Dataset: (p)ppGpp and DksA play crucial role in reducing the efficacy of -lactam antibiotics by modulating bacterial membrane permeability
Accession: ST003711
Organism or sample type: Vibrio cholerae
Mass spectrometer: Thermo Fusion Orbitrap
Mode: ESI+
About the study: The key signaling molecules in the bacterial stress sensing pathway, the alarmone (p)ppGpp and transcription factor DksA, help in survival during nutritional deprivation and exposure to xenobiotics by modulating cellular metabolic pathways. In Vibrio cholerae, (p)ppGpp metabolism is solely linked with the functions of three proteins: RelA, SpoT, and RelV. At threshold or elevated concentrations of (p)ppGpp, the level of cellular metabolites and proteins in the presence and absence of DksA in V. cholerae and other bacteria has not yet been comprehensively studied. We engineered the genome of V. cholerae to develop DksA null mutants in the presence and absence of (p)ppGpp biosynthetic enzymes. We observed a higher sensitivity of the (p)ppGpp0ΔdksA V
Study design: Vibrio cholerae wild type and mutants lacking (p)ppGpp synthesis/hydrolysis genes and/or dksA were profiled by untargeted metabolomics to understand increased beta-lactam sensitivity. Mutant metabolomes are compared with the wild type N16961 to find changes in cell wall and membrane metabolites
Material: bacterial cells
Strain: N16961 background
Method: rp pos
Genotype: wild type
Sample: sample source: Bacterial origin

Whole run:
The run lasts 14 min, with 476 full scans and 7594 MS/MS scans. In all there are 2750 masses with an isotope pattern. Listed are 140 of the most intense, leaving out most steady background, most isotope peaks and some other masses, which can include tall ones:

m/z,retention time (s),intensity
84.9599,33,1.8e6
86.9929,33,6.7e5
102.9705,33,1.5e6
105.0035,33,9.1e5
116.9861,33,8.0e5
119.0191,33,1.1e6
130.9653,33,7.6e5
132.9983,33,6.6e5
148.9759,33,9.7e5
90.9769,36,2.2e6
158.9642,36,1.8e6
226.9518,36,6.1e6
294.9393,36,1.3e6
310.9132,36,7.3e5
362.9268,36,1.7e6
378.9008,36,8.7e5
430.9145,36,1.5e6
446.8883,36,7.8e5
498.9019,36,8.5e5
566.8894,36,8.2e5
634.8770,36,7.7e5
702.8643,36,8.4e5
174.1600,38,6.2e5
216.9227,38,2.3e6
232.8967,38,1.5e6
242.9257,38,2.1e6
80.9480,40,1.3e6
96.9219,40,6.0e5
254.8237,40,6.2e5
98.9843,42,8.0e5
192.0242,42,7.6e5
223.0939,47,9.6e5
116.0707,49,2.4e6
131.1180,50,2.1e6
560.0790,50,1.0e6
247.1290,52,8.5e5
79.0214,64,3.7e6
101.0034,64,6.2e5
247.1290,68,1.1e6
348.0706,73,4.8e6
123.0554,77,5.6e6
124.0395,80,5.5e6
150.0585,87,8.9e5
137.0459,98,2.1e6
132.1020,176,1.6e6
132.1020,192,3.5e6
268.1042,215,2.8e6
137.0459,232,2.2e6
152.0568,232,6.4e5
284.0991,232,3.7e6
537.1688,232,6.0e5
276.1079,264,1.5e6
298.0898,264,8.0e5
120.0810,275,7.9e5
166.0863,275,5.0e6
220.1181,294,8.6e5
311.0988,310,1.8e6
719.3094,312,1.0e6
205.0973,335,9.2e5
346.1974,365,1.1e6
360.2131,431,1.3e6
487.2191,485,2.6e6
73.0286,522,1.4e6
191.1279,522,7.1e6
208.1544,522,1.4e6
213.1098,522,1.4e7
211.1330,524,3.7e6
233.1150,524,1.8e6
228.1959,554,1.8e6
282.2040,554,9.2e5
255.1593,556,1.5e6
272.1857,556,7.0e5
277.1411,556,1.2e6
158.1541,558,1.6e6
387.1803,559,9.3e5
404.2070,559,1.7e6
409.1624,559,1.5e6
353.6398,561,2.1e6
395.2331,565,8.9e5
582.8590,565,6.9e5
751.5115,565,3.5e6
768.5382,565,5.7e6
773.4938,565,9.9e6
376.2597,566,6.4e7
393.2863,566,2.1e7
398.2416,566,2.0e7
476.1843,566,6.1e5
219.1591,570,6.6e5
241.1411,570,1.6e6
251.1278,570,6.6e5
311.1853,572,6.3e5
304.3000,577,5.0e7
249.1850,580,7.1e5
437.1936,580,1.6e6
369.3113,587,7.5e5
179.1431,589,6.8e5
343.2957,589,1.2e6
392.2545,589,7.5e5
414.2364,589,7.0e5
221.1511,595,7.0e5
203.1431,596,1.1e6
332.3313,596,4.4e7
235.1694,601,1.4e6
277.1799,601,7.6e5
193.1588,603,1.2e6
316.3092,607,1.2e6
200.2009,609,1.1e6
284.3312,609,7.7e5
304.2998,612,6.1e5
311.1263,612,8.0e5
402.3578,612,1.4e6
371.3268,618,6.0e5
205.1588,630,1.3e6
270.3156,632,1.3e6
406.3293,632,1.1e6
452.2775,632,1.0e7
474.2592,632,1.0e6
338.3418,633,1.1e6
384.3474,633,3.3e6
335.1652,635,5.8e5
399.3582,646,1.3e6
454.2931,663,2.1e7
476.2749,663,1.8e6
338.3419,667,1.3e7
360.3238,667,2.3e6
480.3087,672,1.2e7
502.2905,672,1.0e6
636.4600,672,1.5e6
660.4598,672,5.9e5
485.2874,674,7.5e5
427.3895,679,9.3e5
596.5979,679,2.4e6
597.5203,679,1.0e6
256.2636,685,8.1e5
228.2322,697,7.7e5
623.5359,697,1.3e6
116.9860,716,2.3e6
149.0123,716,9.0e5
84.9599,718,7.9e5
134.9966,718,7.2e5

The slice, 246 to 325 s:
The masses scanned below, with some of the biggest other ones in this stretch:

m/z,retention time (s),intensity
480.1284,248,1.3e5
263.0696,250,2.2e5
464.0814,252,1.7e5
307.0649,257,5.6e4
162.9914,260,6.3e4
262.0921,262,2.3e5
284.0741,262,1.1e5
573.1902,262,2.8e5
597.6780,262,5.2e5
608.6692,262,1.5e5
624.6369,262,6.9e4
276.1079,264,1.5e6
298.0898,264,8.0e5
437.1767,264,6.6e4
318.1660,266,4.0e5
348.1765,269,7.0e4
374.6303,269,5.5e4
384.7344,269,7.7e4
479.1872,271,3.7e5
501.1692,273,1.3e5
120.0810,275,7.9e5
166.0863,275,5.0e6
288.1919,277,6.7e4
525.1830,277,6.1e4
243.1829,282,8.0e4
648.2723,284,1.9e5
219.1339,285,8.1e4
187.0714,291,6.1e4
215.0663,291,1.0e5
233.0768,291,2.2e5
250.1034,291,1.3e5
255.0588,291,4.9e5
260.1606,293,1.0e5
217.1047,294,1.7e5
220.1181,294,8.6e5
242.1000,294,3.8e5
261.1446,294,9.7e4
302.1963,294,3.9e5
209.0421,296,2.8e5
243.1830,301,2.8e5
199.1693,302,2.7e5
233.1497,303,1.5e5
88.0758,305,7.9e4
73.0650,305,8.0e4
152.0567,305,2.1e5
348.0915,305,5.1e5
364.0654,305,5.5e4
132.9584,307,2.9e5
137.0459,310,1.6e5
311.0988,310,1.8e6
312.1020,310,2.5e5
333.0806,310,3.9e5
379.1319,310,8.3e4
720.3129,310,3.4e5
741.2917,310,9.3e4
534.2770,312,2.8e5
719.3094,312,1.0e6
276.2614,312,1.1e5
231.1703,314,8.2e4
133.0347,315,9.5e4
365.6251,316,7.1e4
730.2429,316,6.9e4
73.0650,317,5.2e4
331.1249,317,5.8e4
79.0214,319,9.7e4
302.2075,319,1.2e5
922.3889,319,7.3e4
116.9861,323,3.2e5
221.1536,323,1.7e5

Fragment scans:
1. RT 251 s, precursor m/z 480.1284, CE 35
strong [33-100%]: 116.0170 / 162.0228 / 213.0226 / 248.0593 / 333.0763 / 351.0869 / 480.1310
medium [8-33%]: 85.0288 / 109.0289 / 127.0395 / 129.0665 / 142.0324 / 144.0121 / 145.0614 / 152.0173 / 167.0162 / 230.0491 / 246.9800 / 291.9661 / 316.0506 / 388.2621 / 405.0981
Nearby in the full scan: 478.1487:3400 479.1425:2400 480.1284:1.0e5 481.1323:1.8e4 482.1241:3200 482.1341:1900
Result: Likely formula C17H25N3O11S ([M+H]+, ion C17H26N3O11S+). Class: Carboxylic acids and derivatives.
Peak formulas, by exact mass:
- 480.1310 C17H26N3O11S+ precursor
- 405.0981 C15H21N2O9S+ (loss of C2H5NO2)
- 351.0869 C12H19N2O8S+ (loss of C5H7NO3)
- 333.0763 C12H17N2O7S+ (loss of C5H9NO4)
- 316.0506 C12H14NO7S+ (loss of C5H12N2O4)
- 246.9800 C7H5NO7S+•
- 230.0491 C9H12NO4S+
- 213.0226 C9H9O4S+
- 167.0162 C8H7O2S+
- 162.0228 C5H8NO3S+
- 152.0173 C7H6NOS+
- 145.0614 C5H9N2O3+
- 144.0121 C5H6NO2S+
- 142.0324 C6H8NOS+
- 129.0665 C5H9N2O2+
- 127.0395 C6H7O3+
- 116.0170 C4H6NOS+
- 109.0289 C6H5O2+
- 85.0288 C4H5O2+

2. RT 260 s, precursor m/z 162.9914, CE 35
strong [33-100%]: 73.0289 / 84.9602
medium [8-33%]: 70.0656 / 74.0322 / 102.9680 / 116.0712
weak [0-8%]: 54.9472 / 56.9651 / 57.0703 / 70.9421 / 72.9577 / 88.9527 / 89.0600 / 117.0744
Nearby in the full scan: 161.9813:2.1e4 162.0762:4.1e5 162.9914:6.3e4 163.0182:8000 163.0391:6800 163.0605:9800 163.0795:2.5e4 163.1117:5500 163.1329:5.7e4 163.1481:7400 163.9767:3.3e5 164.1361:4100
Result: Unknown. The spectrum may be mixed.

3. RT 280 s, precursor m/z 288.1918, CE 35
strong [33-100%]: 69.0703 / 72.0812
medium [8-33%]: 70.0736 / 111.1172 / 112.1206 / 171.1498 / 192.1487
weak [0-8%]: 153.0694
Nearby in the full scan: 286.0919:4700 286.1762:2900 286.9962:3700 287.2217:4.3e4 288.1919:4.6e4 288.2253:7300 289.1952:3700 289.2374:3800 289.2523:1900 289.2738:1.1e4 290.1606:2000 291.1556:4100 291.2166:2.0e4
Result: Likely formula C13H25N3O4 ([M+H]+, ion C13H26N3O4+). A better scan would help confirm this.
Possible structures for C13H25N3O4 [M+H]+ (probability):
- Ile-Val-Gly, CCC(C)C(N)C(=O)NC(C(=O)NCC(=O)O)C(C)C: 0.39
- Val-Ile-Gly, CCC(C)C(NC(=O)C(N)C(C)C)C(=O)NCC(=O)O: 0.03
- not listed: 0.58
Peak formulas, by exact mass:
- 171.1498 C9H19N2O+ (loss of C4H7NO3)
- 111.1172 C8H15+ (loss of C5H11N3O4)
- 72.0812 C4H10N+
- 69.0703 C5H9+

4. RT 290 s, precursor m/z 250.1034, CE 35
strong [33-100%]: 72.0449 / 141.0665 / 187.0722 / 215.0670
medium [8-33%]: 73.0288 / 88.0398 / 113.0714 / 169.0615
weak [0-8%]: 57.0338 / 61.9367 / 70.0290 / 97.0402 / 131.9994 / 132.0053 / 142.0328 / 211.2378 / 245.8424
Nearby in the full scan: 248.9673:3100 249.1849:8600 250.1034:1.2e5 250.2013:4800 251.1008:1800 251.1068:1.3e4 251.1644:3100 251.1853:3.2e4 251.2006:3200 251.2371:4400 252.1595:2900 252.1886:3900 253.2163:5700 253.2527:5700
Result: Tentatively CC(NC(=O)C(=O)NC(C)C(=O)O)C(=O)O (C8H12N2O6, [M+NH4]+).
Possible structures for C8H12N2O6 [M+NH4]+ (probability):
- CC(NC(=O)C(=O)NC(C)C(=O)O)C(=O)O: 0.64
- not listed: 0.36
Peak formulas, by exact mass:
- 215.0670 C8H11N2O5+ (loss of H2O + NH3)
- 187.0722 C7H11N2O4+ (loss of CH5NO2)
- 169.0615 C7H9N2O3+
- 141.0665 C6H9N2O2+ (loss of C2H7NO4)
- 113.0714 C5H9N2O+ (loss of C3H7NO5)
- 97.0402 C4H5N2O+ (loss of C4H11NO5)
- 88.0398 C3H6NO2+ (loss of C5H10N2O4)
- 73.0288 C3H5O2+ (loss of C5H11N3O4)
- 72.0449 C3H6NO+ (loss of C5H10N2O5)
- 57.0338 C3H5O+ (loss of C5H11N3O5)

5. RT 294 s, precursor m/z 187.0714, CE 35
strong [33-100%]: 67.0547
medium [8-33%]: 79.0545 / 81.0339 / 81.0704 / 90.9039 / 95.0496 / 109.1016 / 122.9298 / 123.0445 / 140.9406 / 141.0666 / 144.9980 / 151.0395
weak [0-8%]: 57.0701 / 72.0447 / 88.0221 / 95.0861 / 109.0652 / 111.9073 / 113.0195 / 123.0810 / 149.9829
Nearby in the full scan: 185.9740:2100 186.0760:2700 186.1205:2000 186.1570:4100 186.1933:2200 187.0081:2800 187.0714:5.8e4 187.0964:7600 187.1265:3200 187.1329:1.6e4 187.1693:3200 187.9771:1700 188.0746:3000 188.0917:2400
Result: Appears at about the same time as scan 4, which has this ion among its fragments, so it may be a piece broken off in the ion source. From this scan alone: Ion formula probably C7H11N2O4+. May be an in-source fragment.
Peak formulas, by exact mass:
- 141.0666 C6H9N2O2+ (loss of CH2O2)
- 95.0496 C6H7O+ (loss of CH4N2O3)
- 81.0704 C6H9+ (loss of CH2N2O4)
- 81.0339 C5H5O+ (loss of C2H6N2O3)
- 79.0545 C6H7+ (loss of CH4N2O4)
- 72.0447 C3H6NO+ (loss of C4H5NO3)
- 67.0547 C5H7+ (loss of C2H4N2O4)
- 57.0701 C4H9+ (loss of C3H2N2O4)

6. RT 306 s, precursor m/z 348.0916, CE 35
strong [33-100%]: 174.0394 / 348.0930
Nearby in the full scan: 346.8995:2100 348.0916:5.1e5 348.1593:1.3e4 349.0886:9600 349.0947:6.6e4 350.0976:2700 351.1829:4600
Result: Ion formula probably C12H15N5NaO6+. Another ion of the same compound would help confirm this.
Peak formulas, by exact mass:
- 348.0930 C12H15N5NaO6+ precursor
- 174.0394 C5H5N5NaO+ (loss of C7H10O5)

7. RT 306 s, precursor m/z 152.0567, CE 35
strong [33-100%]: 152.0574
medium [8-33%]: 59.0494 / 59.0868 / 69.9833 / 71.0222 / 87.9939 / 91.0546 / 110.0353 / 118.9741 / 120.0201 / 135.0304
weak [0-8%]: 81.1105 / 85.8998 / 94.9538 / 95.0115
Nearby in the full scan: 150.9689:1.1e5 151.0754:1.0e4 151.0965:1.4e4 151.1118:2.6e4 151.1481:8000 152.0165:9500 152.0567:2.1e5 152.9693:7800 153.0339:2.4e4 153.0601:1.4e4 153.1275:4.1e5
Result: Ion formula C5H6N5O+; adduct and structure open.

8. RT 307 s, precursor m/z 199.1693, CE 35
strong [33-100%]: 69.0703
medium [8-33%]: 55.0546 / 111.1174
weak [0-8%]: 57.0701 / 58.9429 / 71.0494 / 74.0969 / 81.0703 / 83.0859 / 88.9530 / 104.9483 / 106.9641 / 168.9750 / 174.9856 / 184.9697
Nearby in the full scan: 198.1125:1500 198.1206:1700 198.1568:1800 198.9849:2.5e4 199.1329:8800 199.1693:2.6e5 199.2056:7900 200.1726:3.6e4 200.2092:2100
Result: Likely formula C12H22O2 ([M+H]+, ion C12H23O2+).
Peak formulas, by exact mass:
- 111.1174 C8H15+ (loss of C4H8O2)
- 83.0859 C6H11+ (loss of C6H12O2)
- 69.0703 C5H9+ (loss of C7H14O2)
- 57.0701 C4H9+ (loss of C8H14O2)
- 55.0546 C4H7+ (loss of C8H16O2)

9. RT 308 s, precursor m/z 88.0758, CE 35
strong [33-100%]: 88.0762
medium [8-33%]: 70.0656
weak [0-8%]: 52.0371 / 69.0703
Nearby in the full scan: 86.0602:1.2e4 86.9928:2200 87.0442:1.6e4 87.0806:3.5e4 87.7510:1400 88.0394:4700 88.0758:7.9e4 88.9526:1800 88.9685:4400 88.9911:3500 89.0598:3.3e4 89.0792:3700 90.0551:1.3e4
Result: Likely formula C4H9NO ([M+H]+, ion C4H10NO+).
Possible structures for C4H9NO [M+H]+ (probability):
- 2-(1-Aziridinyl)ethanol, OCCN1CC1: 0.14
- (1-methylaziridin-2-yl)methanol, CN1CC1CO: 0.05
- 1-(methylamino)prop-2-en-1-ol, C=CC(O)NC: 0.04
- not listed: 0.77
Peak formulas, by exact mass:
- 88.0762 C4H10NO+ precursor
- 70.0656 C4H8N+ (loss of H2O)

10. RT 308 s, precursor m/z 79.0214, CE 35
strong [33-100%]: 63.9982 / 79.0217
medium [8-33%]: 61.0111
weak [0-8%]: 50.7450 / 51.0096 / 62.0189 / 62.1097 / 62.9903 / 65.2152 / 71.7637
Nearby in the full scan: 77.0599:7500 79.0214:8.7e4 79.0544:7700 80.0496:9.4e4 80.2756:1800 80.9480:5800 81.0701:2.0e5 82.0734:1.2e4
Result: Dimethyl sulfoxide, C[S+](C)[O-]; C2H6OS, [M+H]+. No standard was run.
Possible structures for C2H6OS [M+H]+ (probability):
- Dimethyl sulfoxide, C[S+](C)[O-]: 0.90
- not listed: 0.10
Peak formulas, by exact mass:
- 79.0217 C2H7OS+ precursor
- 62.9903 CH3OS+ (loss of CH4)
- 61.0111 C2H5S+ (loss of H2O)

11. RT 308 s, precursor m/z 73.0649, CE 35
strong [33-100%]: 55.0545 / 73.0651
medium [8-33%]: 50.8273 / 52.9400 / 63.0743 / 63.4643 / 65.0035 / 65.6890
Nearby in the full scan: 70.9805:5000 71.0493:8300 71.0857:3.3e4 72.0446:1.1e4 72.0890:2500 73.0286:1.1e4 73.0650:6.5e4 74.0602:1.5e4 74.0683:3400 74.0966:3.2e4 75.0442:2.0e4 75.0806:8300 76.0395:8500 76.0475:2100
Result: Likely formula C4H8O ([M+H]+, ion C4H9O+).

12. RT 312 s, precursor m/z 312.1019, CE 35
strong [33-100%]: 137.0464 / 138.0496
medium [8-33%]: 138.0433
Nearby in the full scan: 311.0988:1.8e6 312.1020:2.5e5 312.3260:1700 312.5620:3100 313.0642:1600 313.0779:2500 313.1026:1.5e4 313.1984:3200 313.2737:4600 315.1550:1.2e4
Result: Likely formula C12H14N4O6 ([M+H]+, ion C12H15N4O6+). Class: Purine nucleosides. The selected precursor is its M+1 isotope peak.

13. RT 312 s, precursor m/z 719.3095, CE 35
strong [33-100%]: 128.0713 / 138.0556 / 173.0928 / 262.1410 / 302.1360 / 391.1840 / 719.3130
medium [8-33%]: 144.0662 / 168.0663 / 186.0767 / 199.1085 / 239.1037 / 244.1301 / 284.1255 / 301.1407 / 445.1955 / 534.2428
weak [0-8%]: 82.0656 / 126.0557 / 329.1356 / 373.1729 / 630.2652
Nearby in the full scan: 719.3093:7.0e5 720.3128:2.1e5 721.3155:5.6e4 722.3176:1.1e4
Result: Likely formula C29H46N6O15 ([M+H]+, ion C29H47N6O15+).
Possible structures (probability):
- CC(=O)NC1C(O)OC(CO)C(O)C1OC(C)C(=O)NC(C)C(=O)NC(CCC(=O)NC(CCCC(N)C(=O)O)C(=O)NC(C)C(=O)O)C(=O)O as [M+H-H2O]+: 0.06
- CC(=O)NC1C2OCC(O2)C(O)C1OC(C)C(=O)NC(C)C(=O)NC(CCC(=O)NC(CCCC(N)C(=O)O)C(=O)NC(C)C(=O)O)C(=O)O as [M+H]+ (in silico): 0.06
- CC(=O)NC1C2OCC(O2)C(O)C1OC(C)C(=O)NC(C)C(=O)NC(CCC(=O)O)C(=O)NC(CCCC(N)C(=O)O)C(=O)NC(C)C(=O)O as [M+H]+: 0.03
- not listed: 0.85
Peak formulas, by exact mass:
- 719.3130 C29H47N6O15+ precursor
- 630.2652 C26H40N5O13+ (loss of C3H7NO2)
- 329.1356 C14H21N2O7+
- 302.1360 C12H20N3O6+
- 301.1407 C13H21N2O6+
- 284.1255 C12H18N3O5+
- 262.1410 C10H20N3O5+
- 244.1301 C10H18N3O4+
- 239.1037 C11H15N2O4+
- 199.1085 C9H15N2O3+
- 186.0767 C8H12NO4+
- 173.0928 C7H13N2O3+
- 168.0663 C8H10NO3+
- 144.0662 C6H10NO3+
- 138.0556 C7H8NO2+
- 128.0713 C6H10NO2+
- 126.0557 C6H8NO2+
- 82.0656 C5H8N+

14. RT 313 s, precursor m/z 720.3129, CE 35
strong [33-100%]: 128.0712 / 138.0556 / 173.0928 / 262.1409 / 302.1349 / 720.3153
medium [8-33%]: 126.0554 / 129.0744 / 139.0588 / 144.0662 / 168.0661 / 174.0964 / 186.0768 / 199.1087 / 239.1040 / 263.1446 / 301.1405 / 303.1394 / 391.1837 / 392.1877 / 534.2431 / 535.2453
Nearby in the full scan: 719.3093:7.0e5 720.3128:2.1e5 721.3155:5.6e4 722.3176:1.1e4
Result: Likely formula C29H46N6O15 ([M+H]+, ion C29H47N6O15+). The selected precursor is its M+1 isotope peak.

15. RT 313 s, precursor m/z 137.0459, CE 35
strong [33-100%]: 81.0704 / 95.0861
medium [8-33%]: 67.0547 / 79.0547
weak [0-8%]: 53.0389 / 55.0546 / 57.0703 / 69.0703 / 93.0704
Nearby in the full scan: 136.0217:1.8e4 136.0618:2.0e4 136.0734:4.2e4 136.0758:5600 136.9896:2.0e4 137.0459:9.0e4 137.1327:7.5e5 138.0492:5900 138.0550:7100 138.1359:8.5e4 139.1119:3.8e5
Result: Likely formula C5H4N4O ([M+H]+, ion C5H5N4O+). Some main peaks are unassigned, so the spectrum may be mixed. The spectrum may be mixed.

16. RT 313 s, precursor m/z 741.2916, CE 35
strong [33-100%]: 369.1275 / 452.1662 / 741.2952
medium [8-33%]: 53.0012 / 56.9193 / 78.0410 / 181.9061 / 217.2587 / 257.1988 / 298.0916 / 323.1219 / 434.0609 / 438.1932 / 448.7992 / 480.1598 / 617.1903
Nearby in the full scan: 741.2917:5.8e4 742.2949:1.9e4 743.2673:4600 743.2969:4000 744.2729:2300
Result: Elutes with scan 13, and together they fit one molecule, C29H46N6O15, as [M+H]+ there and [M+Na]+ here. The ion is then C29H46N6NaO15+.
Peak formulas, by exact mass:
- 741.2952 C29H46N6NaO15+ precursor
- 257.1988 C12H25N4O2+

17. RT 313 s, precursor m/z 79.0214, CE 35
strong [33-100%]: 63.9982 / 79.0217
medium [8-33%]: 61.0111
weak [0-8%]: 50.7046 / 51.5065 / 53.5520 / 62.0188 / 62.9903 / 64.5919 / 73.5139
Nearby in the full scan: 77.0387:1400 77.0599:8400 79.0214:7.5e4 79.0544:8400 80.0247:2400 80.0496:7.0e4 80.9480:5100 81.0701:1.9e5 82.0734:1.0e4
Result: Dimethyl sulfoxide, C[S+](C)[O-]; C2H6OS, [M+H]+. No standard was run.
Possible structures for C2H6OS [M+H]+ (probability):
- Dimethyl sulfoxide, C[S+](C)[O-]: 0.90
- not listed: 0.10
Peak formulas, by exact mass:
- 79.0217 C2H7OS+ precursor
- 62.9903 CH3OS+ (loss of CH4)
- 61.0111 C2H5S+ (loss of H2O)

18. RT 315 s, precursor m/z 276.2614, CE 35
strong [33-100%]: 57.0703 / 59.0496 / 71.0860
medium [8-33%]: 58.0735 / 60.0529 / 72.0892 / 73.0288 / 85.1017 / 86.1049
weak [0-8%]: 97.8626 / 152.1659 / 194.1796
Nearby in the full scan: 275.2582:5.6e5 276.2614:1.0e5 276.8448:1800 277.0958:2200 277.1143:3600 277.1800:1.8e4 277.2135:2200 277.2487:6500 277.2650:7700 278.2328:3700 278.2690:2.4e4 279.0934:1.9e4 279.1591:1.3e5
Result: Likely formula C16H34O3 ([M+H]+, ion C16H35O3+). The selected precursor is its M+1 isotope peak.

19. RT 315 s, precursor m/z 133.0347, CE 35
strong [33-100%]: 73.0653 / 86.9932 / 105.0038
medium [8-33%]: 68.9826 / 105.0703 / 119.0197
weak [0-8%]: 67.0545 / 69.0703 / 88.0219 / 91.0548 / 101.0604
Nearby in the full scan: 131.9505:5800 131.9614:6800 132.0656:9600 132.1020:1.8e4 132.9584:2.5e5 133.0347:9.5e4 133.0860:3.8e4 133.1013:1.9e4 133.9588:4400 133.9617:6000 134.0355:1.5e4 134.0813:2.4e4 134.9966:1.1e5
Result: Probably not a sample metabolite as such: magnesium adduct ion, MgC3H9O4+. The spectrum may be mixed.

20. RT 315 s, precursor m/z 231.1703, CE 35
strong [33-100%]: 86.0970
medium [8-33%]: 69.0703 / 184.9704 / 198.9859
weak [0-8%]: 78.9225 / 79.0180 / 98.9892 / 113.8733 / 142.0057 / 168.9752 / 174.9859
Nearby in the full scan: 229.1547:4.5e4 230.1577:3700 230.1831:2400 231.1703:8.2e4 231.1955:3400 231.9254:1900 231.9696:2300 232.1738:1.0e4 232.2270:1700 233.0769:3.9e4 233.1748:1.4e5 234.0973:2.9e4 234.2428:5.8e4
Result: Ion formula probably C11H23N2O3+.
Possible structures for C11H22N2O3 [M+H]+ (probability):
- Leucylvaline, CC(C)CC(N)C(=O)NC(C(=O)O)C(C)C: 0.11
- not listed: 0.89
Peak formulas, by exact mass:
- 86.0970 C5H12N+ (loss of C6H11NO3)
- 69.0703 C5H9+ (loss of C6H14N2O3)

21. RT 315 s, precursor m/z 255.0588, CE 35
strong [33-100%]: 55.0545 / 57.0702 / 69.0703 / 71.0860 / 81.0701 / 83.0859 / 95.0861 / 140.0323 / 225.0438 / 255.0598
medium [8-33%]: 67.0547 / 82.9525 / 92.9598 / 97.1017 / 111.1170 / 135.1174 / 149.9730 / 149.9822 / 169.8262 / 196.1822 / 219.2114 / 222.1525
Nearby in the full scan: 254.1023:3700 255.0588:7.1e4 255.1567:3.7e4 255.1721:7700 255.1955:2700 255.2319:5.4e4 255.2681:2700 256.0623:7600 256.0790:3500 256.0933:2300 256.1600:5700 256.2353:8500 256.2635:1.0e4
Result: This mass peaks at the same time as that of scan 4, and the two masses fit one molecule, C8H12N2O6, as [M+NH4]+ there and [M+Na]+ here. Going by this scan only: Small ions: 55.0545 C4H7+. The spectrum may be mixed.

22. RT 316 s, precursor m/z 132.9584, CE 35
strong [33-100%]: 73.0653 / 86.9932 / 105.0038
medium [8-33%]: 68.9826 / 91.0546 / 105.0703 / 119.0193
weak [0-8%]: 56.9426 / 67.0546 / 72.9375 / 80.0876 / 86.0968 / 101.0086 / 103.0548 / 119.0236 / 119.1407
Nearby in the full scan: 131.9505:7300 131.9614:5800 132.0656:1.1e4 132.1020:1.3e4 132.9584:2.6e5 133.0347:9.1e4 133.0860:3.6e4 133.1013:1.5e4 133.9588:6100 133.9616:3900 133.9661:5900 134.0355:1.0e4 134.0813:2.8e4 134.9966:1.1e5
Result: Not annotated.

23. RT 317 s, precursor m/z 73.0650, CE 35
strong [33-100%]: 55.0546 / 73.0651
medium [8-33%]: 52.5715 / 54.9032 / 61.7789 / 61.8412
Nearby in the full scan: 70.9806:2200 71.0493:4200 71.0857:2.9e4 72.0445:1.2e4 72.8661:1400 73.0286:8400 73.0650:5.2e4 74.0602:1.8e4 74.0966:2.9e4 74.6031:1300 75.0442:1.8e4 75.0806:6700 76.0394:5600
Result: Likely formula C4H8O ([M+H]+, ion C4H9O+). A better scan would help confirm this.
Possible structures for C4H8O [M+H]+ (probability):
- Butanone, CCC(C)=O: 0.14
- Butanal, CCCC=O: 0.14
- 2-methylpropanal, CC(C)C=O: 0.12
- not listed: 0.60
Peak formulas, by exact mass:
- 73.0651 C4H9O+ precursor
- 55.0546 C4H7+ (loss of H2O)

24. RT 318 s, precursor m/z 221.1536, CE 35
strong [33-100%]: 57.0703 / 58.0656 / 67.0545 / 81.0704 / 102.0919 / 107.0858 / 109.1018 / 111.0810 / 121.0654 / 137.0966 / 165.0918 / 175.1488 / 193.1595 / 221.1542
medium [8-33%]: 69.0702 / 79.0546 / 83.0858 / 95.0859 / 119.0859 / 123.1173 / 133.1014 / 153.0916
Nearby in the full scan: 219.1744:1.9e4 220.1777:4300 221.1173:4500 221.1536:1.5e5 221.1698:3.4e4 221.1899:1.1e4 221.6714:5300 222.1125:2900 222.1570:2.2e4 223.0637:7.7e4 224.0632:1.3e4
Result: The ion at 111.0810 would be the monomer if this is a proton-bound dimer. Neutral losses: CO to 193.1595, CH2O2 to 175.1488, C4H8 to 165.0918, C5H8 to 153.0916. Small ions: 137.0966 C9H13O+, 133.1014 C10H13+, 123.1173 C9H15+, 121.0654 C8H9O+, 119.0859 C9H11+, 111.0810 C7H11O+, 109.1018 C8H13+, 107.0858 C8H11+, 95.0859 C7H11+, 83.0858 C6H11+, 81.0704 C6H9+, 79.0546 C6H7+, 69.0702 C5H9+, 67.0545 C5H7+, 58.0656 C3H8N+, 57.0703 C4H9+.

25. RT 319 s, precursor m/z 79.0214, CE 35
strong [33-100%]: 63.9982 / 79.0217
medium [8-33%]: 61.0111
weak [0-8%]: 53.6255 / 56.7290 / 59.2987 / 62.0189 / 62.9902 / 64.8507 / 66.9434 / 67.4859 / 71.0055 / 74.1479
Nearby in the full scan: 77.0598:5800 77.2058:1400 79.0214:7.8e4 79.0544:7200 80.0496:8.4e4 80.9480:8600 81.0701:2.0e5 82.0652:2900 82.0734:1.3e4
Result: [M+H]+ of C2H6OS, probably Dimethyl sulfoxide, C[S+](C)[O-]. A better scan would help confirm this.
Possible structures for C2H6OS [M+H]+ (probability):
- Dimethyl sulfoxide, C[S+](C)[O-]: 0.84
- not listed: 0.16
Peak formulas, by exact mass:
- 79.0217 C2H7OS+ precursor
- 62.9902 CH3OS+ (loss of CH4)
- 61.0111 C2H5S+ (loss of H2O)

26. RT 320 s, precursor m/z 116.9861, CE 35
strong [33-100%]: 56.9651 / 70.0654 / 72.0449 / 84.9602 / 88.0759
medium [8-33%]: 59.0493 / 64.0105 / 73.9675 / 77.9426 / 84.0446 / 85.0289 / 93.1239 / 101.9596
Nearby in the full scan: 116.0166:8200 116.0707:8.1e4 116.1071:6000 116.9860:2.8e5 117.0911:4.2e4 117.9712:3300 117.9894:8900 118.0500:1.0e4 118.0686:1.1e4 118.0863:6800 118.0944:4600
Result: Reads as inorganic or metal-containing ion. A better scan would help confirm this.

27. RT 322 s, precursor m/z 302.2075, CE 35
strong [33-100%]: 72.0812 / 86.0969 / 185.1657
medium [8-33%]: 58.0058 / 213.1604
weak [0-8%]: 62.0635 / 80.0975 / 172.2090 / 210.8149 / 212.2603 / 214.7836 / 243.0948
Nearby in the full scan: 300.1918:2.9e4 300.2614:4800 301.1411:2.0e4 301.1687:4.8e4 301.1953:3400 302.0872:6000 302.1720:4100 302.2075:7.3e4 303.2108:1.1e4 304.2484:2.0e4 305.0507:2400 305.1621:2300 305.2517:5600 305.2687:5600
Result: [M+H]+ of C14H27N3O4; a weak lead is Ile-Val-Ala, CCC(C)C(N)C(=O)NC(C(=O)NC(C)C(=O)O)C(C)C or something close to it.
Possible structures for C14H27N3O4 [M+H]+ (probability):
- Ile-Val-Ala, CCC(C)C(N)C(=O)NC(C(=O)NC(C)C(=O)O)C(C)C: 0.24
- Val-Ile-Ala, CCC(C)C(NC(=O)C(N)C(C)C)C(=O)NC(C)C(=O)O: 0.04
- Leu-Val-Ala, CC(C)CC(N)C(=O)NC(C(=O)NC(C)C(=O)O)C(C)C: 0.03
- not listed: 0.69
Peak formulas, by exact mass:
- 213.1604 C11H21N2O2+ (loss of C3H7NO2)
- 185.1657 C10H21N2O+ (loss of C4H7NO3)
- 86.0969 C5H12N+
- 72.0812 C4H10N+

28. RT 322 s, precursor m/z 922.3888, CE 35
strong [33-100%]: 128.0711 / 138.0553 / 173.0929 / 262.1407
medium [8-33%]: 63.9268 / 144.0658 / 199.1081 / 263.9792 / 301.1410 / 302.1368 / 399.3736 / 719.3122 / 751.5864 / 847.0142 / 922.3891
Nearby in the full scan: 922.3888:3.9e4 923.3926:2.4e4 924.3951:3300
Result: Likely (NAG)(anNAM)-AemA, CC(=O)NC1C(OC2C3COC(O3)C(NC(C)=O)C2OC(C)C(=O)NC(C)C(=O)NC(CCC(=O)NC(CCCC(N)C(=O)O)C(=O)NC(C)C(=O)O)C(=O)O)OC(CO)C(O)C1O or a close isomer (C37H59N7O20, [M+H]+).
Possible structures for C37H59N7O20 [M+H]+ (probability):
- (NAG)(anNAM)-AemA, CC(=O)NC1C(OC2C3COC(O3)C(NC(C)=O)C2OC(C)C(=O)NC(C)C(=O)NC(CCC(=O)NC(CCCC(N)C(=O)O)C(=O)NC(C)C(=O)O)C(=O)O)OC(CO)C(O)C1O: 0.23
- CC(=O)NC1C(OC2C3COC(O3)C(NC(C)=O)C2OC(C)C(=O)NC(C)C(=O)NC(CCC(=O)O)C(=O)NC(CCCC(N)C(=O)O)C(=O)NC(C)C(=O)O)OC(CO)C(O)C1O: 0.04
- not listed: 0.73
Peak formulas, by exact mass:
- 922.3891 C37H60N7O20+ precursor
- 301.1410 C13H21N2O6+
- 262.1407 C10H20N3O5+
- 199.1081 C9H15N2O3+
- 173.0929 C7H13N2O3+
- 144.0658 C6H10NO3+
- 138.0553 C7H8NO2+
- 128.0711 C6H10NO2+

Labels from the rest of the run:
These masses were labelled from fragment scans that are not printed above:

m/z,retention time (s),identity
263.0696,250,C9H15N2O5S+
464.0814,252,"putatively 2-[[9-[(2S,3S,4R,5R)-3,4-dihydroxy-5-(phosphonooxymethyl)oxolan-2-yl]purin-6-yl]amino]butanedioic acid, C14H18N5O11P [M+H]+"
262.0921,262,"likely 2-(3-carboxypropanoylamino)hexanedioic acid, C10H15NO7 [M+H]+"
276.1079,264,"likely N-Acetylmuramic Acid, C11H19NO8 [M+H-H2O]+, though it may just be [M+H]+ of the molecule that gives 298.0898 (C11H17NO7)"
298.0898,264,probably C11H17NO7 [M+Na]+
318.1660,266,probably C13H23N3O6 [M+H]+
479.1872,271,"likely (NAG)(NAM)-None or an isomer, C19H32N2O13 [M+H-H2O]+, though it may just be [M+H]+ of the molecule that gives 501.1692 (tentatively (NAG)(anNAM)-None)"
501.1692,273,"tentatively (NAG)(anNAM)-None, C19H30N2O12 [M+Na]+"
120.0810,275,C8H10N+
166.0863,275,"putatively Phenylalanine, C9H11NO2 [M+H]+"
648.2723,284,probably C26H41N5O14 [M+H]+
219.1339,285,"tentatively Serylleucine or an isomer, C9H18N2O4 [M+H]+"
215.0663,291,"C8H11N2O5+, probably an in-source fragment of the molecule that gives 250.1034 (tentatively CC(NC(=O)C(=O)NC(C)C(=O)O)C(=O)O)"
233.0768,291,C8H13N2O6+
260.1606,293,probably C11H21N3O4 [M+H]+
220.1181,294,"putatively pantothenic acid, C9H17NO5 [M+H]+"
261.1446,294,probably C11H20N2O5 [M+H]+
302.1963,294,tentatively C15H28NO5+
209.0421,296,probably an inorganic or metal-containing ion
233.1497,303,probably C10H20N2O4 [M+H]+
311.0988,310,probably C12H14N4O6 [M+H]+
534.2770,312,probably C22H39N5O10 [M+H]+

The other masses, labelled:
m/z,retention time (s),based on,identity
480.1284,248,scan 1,probably C17H25N3O11S [M+H]+
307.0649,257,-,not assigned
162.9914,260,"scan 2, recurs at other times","not assigned (perhaps background, or a peak's tail)"
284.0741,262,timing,probably [M+Na]+ of the molecule that gives 262.0921 (likely 2-(3-carboxypropanoylamino)hexanedioic acid)
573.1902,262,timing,probably [2M+Na]+ of the molecule that gives 298.0898 (C11H17NO7)
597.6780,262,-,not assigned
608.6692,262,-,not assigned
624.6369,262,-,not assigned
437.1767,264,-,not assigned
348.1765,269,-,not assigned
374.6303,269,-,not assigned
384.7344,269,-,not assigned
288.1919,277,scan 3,probably C13H25N3O4 [M+H]+
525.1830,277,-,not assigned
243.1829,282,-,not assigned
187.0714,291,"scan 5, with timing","C7H11N2O4+, probably an in-source fragment of the molecule that gives 250.1034 (tentatively CC(NC(=O)C(=O)NC(C)C(=O)O)C(=O)O)"
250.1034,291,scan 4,"tentatively CC(NC(=O)C(=O)NC(C)C(=O)O)C(=O)O, C8H12N2O6 [M+NH4]+"
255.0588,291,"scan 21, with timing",probably [M+Na]+ of the molecule that gives 250.1034 (tentatively CC(NC(=O)C(=O)NC(C)C(=O)O)C(=O)O)
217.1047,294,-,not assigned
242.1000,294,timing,probably [M+Na]+ of the molecule that gives 220.1181 (putatively pantothenic acid)
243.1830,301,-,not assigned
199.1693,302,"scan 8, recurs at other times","probably C12H22O2 [M+H]+ (perhaps background, or a peak's tail)"
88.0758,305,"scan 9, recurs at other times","probably C4H9NO [M+H]+ (perhaps background, or a peak's tail)"
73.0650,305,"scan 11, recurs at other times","probably C4H8O [M+H]+ (perhaps background, or a peak's tail)"
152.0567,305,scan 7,probably C5H6N5O+
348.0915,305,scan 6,tentatively C12H15N5NaO6+
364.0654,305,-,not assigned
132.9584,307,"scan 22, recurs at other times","not assigned (perhaps background, or a peak's tail)"
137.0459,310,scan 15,probably C5H4N4O [M+H]+ (the spectrum may be mixed)
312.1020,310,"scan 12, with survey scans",probably an isotope peak of 311.0988
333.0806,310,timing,probably [M+Na]+ of the molecule that gives 311.0988 (C12H14N4O6)
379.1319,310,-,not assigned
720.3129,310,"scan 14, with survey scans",probably an isotope peak of 719.3094
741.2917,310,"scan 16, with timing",probably [M+Na]+ of the molecule that gives 719.3094 (C29H46N6O15)
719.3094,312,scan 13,probably C29H46N6O15 [M+H]+
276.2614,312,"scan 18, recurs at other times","perhaps an isotope peak of C16H35O3+ (perhaps background, or a peak's tail)"
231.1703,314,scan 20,tentatively C11H23N2O3+
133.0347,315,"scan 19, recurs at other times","probably a magnesium adduct ion (perhaps background, or a peak's tail)"
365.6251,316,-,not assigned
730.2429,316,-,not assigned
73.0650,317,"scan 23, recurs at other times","probably C4H8O [M+H]+ (perhaps background, or a peak's tail)"
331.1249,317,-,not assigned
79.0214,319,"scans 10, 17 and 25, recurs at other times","Dimethyl sulfoxide, C2H6OS [M+H]+, usually a lab contaminant (perhaps background, or a peak's tail)"
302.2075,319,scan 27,"tentatively Ile-Val-Ala or an isomer, C14H27N3O4 [M+H]+"
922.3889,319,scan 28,"likely (NAG)(anNAM)-AemA or an isomer, C37H59N7O20 [M+H]+"
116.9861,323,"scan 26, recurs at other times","probably an inorganic or metal-containing ion (perhaps background, or a peak's tail)"
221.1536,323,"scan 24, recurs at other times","not assigned (perhaps background, or a peak's tail)"

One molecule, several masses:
- At 262 s, 2 masses probably come from one molecule, likely 2-(3-carboxypropanoylamino)hexanedioic acid (C10H15NO7): 262.0921 [M+H]+ and 284.0741 [M+Na]+.
- At 264 s, 2 masses probably come from one molecule, C11H17NO7: 298.0898 [M+Na]+ and 573.1902 [2M+Na]+.
- At 291 s, 4 masses probably come from one molecule, tentatively CC(NC(=O)C(=O)NC(C)C(=O)O)C(=O)O (C8H12N2O6): 250.1034 [M+NH4]+, 255.0588 [M+Na]+, 187.0714 fragment and 215.0663 fragment.
- At 294 s, 2 masses probably come from one molecule, putatively pantothenic acid (C9H17NO5): 220.1181 [M+H]+ and 242.1000 [M+Na]+.
- At 310 s, 2 masses probably come from one molecule, C12H14N4O6: 311.0988 [M+H]+ and 333.0806 [M+Na]+.
- At 312 s, 2 masses probably come from one molecule, C29H46N6O15: 719.3094 [M+H]+ and 741.2917 [M+Na]+.